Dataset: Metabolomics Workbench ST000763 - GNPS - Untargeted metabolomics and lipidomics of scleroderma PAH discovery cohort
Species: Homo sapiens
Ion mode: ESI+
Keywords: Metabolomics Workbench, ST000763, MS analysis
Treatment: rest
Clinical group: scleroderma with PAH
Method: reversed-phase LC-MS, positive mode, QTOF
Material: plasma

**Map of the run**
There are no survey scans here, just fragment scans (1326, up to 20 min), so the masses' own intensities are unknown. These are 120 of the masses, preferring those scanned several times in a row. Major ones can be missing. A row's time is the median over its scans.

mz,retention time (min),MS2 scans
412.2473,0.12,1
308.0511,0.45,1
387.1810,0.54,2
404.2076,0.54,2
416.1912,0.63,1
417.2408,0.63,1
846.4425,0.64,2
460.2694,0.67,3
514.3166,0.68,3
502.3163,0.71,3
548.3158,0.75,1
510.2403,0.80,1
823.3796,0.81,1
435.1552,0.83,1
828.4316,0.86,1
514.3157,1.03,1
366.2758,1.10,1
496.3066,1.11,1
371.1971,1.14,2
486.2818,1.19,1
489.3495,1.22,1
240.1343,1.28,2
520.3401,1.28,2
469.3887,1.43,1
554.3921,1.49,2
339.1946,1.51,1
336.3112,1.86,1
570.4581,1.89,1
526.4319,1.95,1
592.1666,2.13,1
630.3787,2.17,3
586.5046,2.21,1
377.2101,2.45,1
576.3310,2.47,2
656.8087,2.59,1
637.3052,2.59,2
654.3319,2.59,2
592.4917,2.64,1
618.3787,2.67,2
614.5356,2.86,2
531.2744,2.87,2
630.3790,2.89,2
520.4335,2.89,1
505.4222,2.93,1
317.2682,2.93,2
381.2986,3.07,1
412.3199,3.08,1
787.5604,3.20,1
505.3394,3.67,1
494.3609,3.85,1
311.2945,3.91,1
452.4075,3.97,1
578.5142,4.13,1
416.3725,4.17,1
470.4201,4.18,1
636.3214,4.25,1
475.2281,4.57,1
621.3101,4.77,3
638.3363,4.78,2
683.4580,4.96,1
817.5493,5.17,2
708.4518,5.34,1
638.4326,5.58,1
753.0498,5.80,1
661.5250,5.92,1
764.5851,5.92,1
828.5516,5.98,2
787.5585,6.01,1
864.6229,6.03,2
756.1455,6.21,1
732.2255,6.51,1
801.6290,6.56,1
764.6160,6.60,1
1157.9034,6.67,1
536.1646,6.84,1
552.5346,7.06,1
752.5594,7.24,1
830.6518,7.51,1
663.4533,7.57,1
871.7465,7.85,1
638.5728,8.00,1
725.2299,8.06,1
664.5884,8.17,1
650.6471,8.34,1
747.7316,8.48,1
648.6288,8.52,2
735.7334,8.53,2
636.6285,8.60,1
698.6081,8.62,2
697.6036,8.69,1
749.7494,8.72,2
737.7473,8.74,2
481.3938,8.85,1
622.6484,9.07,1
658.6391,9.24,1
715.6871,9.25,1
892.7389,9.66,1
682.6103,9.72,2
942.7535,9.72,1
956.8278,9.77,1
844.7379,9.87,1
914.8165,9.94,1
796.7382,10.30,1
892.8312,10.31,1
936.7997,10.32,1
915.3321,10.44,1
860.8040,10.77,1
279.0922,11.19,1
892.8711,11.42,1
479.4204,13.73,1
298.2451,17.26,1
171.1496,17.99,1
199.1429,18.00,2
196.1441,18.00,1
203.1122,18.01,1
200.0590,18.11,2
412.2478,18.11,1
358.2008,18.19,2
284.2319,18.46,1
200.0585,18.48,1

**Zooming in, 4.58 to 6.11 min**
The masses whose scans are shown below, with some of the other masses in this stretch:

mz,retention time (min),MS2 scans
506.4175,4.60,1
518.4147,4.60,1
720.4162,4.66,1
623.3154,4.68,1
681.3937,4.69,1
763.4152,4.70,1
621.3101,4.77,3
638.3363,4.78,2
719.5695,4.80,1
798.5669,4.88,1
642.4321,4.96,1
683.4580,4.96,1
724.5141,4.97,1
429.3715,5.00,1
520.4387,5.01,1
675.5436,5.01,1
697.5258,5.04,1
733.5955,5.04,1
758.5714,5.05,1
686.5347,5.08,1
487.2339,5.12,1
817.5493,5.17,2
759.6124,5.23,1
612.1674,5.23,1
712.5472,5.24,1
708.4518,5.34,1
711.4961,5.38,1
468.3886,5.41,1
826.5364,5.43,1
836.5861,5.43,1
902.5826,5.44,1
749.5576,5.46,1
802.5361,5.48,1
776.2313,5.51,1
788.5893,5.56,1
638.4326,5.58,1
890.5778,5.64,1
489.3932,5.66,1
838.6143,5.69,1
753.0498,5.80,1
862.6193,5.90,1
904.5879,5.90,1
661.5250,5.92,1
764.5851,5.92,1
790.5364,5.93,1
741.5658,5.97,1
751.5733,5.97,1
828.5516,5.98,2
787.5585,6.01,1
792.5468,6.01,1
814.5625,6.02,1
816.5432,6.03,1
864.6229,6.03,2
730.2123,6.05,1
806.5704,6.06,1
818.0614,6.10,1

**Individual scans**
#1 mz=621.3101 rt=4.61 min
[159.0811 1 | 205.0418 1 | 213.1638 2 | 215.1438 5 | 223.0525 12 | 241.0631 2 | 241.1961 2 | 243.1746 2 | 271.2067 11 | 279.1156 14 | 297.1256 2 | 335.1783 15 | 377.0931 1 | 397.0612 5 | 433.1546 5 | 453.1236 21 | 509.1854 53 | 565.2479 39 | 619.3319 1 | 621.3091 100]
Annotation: C33H51O7P2+; most likely C33H50O7P2 as [M+H]+. No structure assigned. Likely class: Benzene and substituted derivatives.
Assigned peaks: 215.1438 C15H19O+; 223.0525 C11H12O3P+; 271.2067 C19H27O+; 297.1256 C15H22O4P+; 397.0612 C17H19O7P2+; 433.1546 C19H31O7P2+; 453.1236 C21H27O7P2+; 509.1854 C25H35O7P2+; 565.2479 C29H43O7P2+ loss of C4H8; 621.3091 C33H51O7P2+ (precursor)

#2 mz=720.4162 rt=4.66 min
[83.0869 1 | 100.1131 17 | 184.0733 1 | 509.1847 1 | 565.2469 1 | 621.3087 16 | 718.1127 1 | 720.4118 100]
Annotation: Low-mass fragments fit 100.1131 C6H14N+. Tentative formulas, best first: C35H62NO14+, score 0.31. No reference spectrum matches.

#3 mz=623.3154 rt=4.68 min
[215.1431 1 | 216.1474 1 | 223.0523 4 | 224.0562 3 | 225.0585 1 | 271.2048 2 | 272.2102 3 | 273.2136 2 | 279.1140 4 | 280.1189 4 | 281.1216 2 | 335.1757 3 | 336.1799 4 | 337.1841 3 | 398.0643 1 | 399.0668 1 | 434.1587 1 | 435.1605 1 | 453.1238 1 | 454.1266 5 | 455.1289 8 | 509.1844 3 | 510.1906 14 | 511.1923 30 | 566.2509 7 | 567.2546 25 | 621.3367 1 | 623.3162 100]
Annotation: Best ion formula, uncertain: C33H51O7P2+. The selected precursor is its M+2 isotope peak.

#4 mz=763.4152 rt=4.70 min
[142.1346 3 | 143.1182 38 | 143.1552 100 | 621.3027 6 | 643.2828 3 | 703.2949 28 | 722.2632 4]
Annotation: Low-mass fragments fit 143.1552 C8H19N2+, 143.1182 C7H15N2O+. No formula scored well. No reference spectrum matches.

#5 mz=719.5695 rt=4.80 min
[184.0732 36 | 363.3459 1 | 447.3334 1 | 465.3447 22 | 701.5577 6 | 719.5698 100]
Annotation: C39H80N2O7P+; most likely C39H79N2O7P as [M+H]+. No structure assigned.
Assigned peaks: 184.0732 C5H15NO4P+; 465.3447 C23H50N2O5P+; 701.5577 C39H78N2O6P+ loss of H2O; 719.5698 C39H80N2O7P+ (precursor)

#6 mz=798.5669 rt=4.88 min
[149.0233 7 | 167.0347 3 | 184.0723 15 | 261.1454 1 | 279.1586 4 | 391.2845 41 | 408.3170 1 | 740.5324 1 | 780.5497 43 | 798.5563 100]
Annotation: C44H81NO9P+; most likely C44H80NO9P as [M+H]+. No structure assigned. Likely class: Glycerophospholipids.
Assigned peaks: 149.0233 C8H5O3+; 167.0347 C8H7O4+; 279.1586 C16H23O4+; 391.2845 C24H39O4+; 780.5497 C44H79NO8P+ loss of H2O; 798.5563 C44H81NO9P+ (precursor)

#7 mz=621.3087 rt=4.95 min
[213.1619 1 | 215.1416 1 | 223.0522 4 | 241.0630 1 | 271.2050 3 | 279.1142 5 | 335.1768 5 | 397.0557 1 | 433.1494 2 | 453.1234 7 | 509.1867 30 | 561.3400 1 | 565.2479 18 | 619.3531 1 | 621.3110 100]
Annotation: C33H51O7P2+; most likely C33H50O7P2 as [M+H]+. No structure assigned. Likely class: Benzene and substituted derivatives.
Assigned peaks: 223.0522 C11H12O3P+; 271.2050 C19H27O+; 279.1142 C15H20O3P+; 453.1234 C21H27O7P2+; 509.1867 C25H35O7P2+; 565.2479 C29H43O7P2+ loss of C4H8; 621.3110 C33H51O7P2+ (precursor)

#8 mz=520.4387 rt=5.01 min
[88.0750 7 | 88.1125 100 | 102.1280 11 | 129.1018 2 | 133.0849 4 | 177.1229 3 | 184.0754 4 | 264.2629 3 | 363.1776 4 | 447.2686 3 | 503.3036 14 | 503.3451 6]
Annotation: Low-mass fragments fit 102.1280 C6H16N+, 88.1125 C5H14N+, 88.0750 C4H10NO+. Tentative formulas, best first: C29H62NO4S+, score 0.30. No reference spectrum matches.

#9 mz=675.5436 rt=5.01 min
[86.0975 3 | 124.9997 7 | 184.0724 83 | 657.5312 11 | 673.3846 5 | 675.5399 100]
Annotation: Fragments are those of a sphingomyelin. Mass fits SM 32:1;O2, C37H75N2O6P, as [M+H]+.
Assigned peaks: 124.9997 C2H6O4P+; 184.0724 C5H15NO4P+; 657.5312 C37H74N2O5P+ loss of H2O; 675.5399 C37H76N2O6P+ (precursor)

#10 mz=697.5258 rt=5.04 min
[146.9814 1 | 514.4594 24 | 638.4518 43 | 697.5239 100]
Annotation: Appears at about the same time as scan 9, and together they fit one molecule, C37H75N2O6P, as [M+H]+ there and [M+Na]+ here. [M+Na]+ of SM 32:1;O2, C37H75N2O6P.
Assigned peaks: 638.4518 C34H66NNaO6P+ loss of C3H9N; 697.5239 C37H75N2NaO6P+ (precursor)

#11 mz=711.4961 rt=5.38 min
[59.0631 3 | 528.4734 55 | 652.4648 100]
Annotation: Best ion formula, uncertain: C42H67N2O7+. Another ion of the same compound would help confirm this.

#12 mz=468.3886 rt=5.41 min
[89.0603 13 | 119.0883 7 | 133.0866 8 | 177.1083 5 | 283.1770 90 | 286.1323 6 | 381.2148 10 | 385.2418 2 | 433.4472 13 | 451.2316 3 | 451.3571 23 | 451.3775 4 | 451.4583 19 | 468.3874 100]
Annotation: Best ion formula, uncertain: C24H54NO7+. This spectrum alone may not be enough to confirm it.
Ranked candidates for C24H50O7 [M+NH4]+: 0.11 CCCCCCCCCCOCC(C)OCC(C)OCCOCCOCCOCCO (in silico); 0.89 none of these
Assigned peaks: 283.1770 C12H27O7+; 468.3874 C24H54NO7+ (precursor)

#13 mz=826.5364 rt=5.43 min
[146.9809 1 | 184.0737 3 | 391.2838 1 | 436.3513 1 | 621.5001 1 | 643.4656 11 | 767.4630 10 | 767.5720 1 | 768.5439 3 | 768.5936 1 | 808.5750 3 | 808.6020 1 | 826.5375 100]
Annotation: C46H78NNaO8P+; most likely C46H78NO8P as [M+Na]+. No structure assigned. Likely class: Glycerophospholipids.
Assigned peaks: 146.9809 C2H5NaO4P+; 767.4630 C43H69NaO8P+ loss of C3H9N; 826.5375 C46H78NNaO8P+ (precursor)

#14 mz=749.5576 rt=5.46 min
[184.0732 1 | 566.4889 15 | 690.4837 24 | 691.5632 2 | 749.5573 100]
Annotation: C41H79N2NaO6P+; most likely C41H79N2O6P as [M+Na]+. No structure assigned. Likely class: Sphingolipids.
Assigned peaks: 690.4837 C38H70NNaO6P+ loss of C3H9N; 749.5573 C41H79N2NaO6P+ (precursor)

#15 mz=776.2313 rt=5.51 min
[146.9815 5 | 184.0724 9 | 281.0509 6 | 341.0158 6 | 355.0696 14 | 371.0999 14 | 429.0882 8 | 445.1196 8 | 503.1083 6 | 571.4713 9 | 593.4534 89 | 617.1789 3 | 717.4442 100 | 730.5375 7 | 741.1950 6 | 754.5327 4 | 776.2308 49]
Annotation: Reads as siloxane background ion. This scan alone may not settle the call.

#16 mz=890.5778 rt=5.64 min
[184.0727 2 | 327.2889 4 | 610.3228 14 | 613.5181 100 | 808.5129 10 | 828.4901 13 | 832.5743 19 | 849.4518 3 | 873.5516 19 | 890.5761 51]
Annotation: PI 37:4, C46H81O13P, [M+NH4]+; phosphatidylinositol by its class-specific fragments.
Assigned peaks: 327.2889 C20H39O3+; 613.5181 C40H69O4+; 808.5129 C44H75NO10P+; 873.5516 C46H82O13P+ loss of NH3; 890.5761 C46H85NO13P+ (precursor)

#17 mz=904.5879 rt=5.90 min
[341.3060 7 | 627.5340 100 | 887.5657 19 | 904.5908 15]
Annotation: C47H87NO13P+; most likely C47H83O13P as [M+NH4]+. No structure assigned. Likely class: Glycerophospholipids.
Assigned peaks: 341.3060 C21H41O3+; 627.5340 C41H71O4+; 887.5657 C47H84O13P+ loss of NH3; 904.5908 C47H87NO13P+ (precursor)

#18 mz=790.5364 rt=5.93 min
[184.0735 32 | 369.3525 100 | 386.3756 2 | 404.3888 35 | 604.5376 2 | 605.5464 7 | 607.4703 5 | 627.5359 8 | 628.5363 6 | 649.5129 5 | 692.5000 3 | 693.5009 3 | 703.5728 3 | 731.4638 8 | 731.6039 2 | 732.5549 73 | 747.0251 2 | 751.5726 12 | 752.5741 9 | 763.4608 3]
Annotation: Best ion formula, uncertain: C43H78NNaO8P+.
Assigned peaks: 369.3525 C27H45+; 605.5464 C37H74NaO4+; 731.4638 C40H69NaO8P+ loss of C3H9N

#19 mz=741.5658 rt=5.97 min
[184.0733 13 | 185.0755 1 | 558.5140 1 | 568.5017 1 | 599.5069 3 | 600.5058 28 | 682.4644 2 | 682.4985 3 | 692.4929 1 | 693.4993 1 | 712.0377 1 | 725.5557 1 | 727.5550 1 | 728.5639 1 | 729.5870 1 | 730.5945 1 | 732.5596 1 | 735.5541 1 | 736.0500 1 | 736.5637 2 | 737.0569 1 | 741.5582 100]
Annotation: Best ion formula, uncertain: C42H79NO7P+. The selected precursor is its M+1 isotope peak.

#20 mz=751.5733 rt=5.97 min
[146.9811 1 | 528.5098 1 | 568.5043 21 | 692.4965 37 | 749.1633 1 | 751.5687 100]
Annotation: [M+Na]+ of SM 36:2;O2, C41H81N2O6P.
Assigned peaks: 692.4965 C38H72NNaO6P+ loss of C3H9N; 751.5687 C41H81N2NaO6P+ (precursor)

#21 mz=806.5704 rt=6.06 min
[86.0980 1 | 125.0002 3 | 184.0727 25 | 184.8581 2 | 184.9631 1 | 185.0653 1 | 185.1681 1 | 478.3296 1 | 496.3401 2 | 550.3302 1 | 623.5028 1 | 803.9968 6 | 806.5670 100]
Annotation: phosphatidylcholine; PC 38:6; C46H80NO8P; [M+H]+.
Assigned peaks: 125.0002 C2H6O4P+; 184.0727 C5H15NO4P+; 806.5670 C46H81NO8P+ (precursor)

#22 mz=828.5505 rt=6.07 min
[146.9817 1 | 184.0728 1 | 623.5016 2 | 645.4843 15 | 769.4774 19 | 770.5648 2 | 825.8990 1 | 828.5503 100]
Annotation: Elutes with scan 21, and the two masses fit one molecule, C46H80NO8P, as [M+H]+ there and [M+Na]+ here. So this ion is probably C46H80NNaO8P+.
Assigned peaks: 769.4774 C43H71NaO8P+ loss of C3H9N; 828.5503 C46H80NNaO8P+ (precursor)

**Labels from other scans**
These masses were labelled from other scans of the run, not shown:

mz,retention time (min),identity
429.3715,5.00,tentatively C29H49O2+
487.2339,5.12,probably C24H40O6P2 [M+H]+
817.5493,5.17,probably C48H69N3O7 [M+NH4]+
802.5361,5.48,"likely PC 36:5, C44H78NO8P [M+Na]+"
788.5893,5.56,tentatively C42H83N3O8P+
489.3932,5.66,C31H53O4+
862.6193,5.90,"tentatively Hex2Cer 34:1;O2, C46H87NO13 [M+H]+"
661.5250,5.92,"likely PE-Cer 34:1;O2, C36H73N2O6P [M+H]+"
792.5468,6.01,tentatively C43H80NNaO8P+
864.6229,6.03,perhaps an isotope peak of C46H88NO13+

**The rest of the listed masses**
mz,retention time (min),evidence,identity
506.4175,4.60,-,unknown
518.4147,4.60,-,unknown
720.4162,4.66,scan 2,unknown
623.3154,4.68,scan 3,perhaps an isotope peak of C33H51O7P2+
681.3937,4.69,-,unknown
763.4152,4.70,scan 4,unknown
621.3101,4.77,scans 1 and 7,probably C33H50O7P2 [M+H]+
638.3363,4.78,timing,probably [M+NH4]+ of the molecule that gives 621.3101 (C33H50O7P2)
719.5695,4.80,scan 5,probably C39H79N2O7P [M+H]+
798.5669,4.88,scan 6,probably C44H80NO9P [M+H]+
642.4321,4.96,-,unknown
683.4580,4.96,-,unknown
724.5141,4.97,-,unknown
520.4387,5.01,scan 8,unknown
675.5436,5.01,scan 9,"SM 32:1;O2, C37H75N2O6P [M+H]+"
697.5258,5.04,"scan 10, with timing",probably [M+Na]+ of the molecule that gives 675.5436 (SM 32:1;O2)
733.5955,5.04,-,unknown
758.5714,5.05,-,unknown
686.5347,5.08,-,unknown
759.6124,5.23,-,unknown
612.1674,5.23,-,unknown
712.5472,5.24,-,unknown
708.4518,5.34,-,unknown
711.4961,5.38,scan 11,tentatively C42H67N2O7+
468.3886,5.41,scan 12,tentatively C24H54NO7+
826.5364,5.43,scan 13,probably C46H78NO8P [M+Na]+
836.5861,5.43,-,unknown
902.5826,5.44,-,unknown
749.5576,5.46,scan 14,probably C41H79N2O6P [M+Na]+
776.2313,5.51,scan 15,probably a siloxane background ion
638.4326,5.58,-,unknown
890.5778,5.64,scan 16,"PI 37:4, C46H81O13P [M+NH4]+"
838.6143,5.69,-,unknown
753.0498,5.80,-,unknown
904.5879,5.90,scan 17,probably C47H83O13P [M+NH4]+
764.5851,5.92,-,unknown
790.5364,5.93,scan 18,tentatively C43H78NNaO8P+
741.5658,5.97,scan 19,perhaps an isotope peak of C42H79NO7P+
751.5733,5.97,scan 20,"SM 36:2;O2, C41H81N2O6P [M+Na]+"
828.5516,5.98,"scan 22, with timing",probably [M+Na]+ of the molecule that gives 806.5704 (PC 38:6)
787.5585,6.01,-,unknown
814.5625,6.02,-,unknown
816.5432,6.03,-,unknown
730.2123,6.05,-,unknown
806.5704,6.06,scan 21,"PC 38:6, C46H80NO8P [M+H]+"
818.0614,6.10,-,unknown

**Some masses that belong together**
- At 4.77 min, 2 masses probably come from one molecule, C33H50O7P2: 621.3101 [M+H]+ and 638.3363 [M+NH4]+.
- At 5.01 min, 2 masses probably come from one molecule, SM 32:1;O2 (C37H75N2O6P): 675.5436 [M+H]+ and 697.5258 [M+Na]+.
- At 6.06 min, 2 masses probably come from one molecule, PC 38:6 (C46H80NO8P): 806.5704 [M+H]+ and 828.5516 [M+Na]+.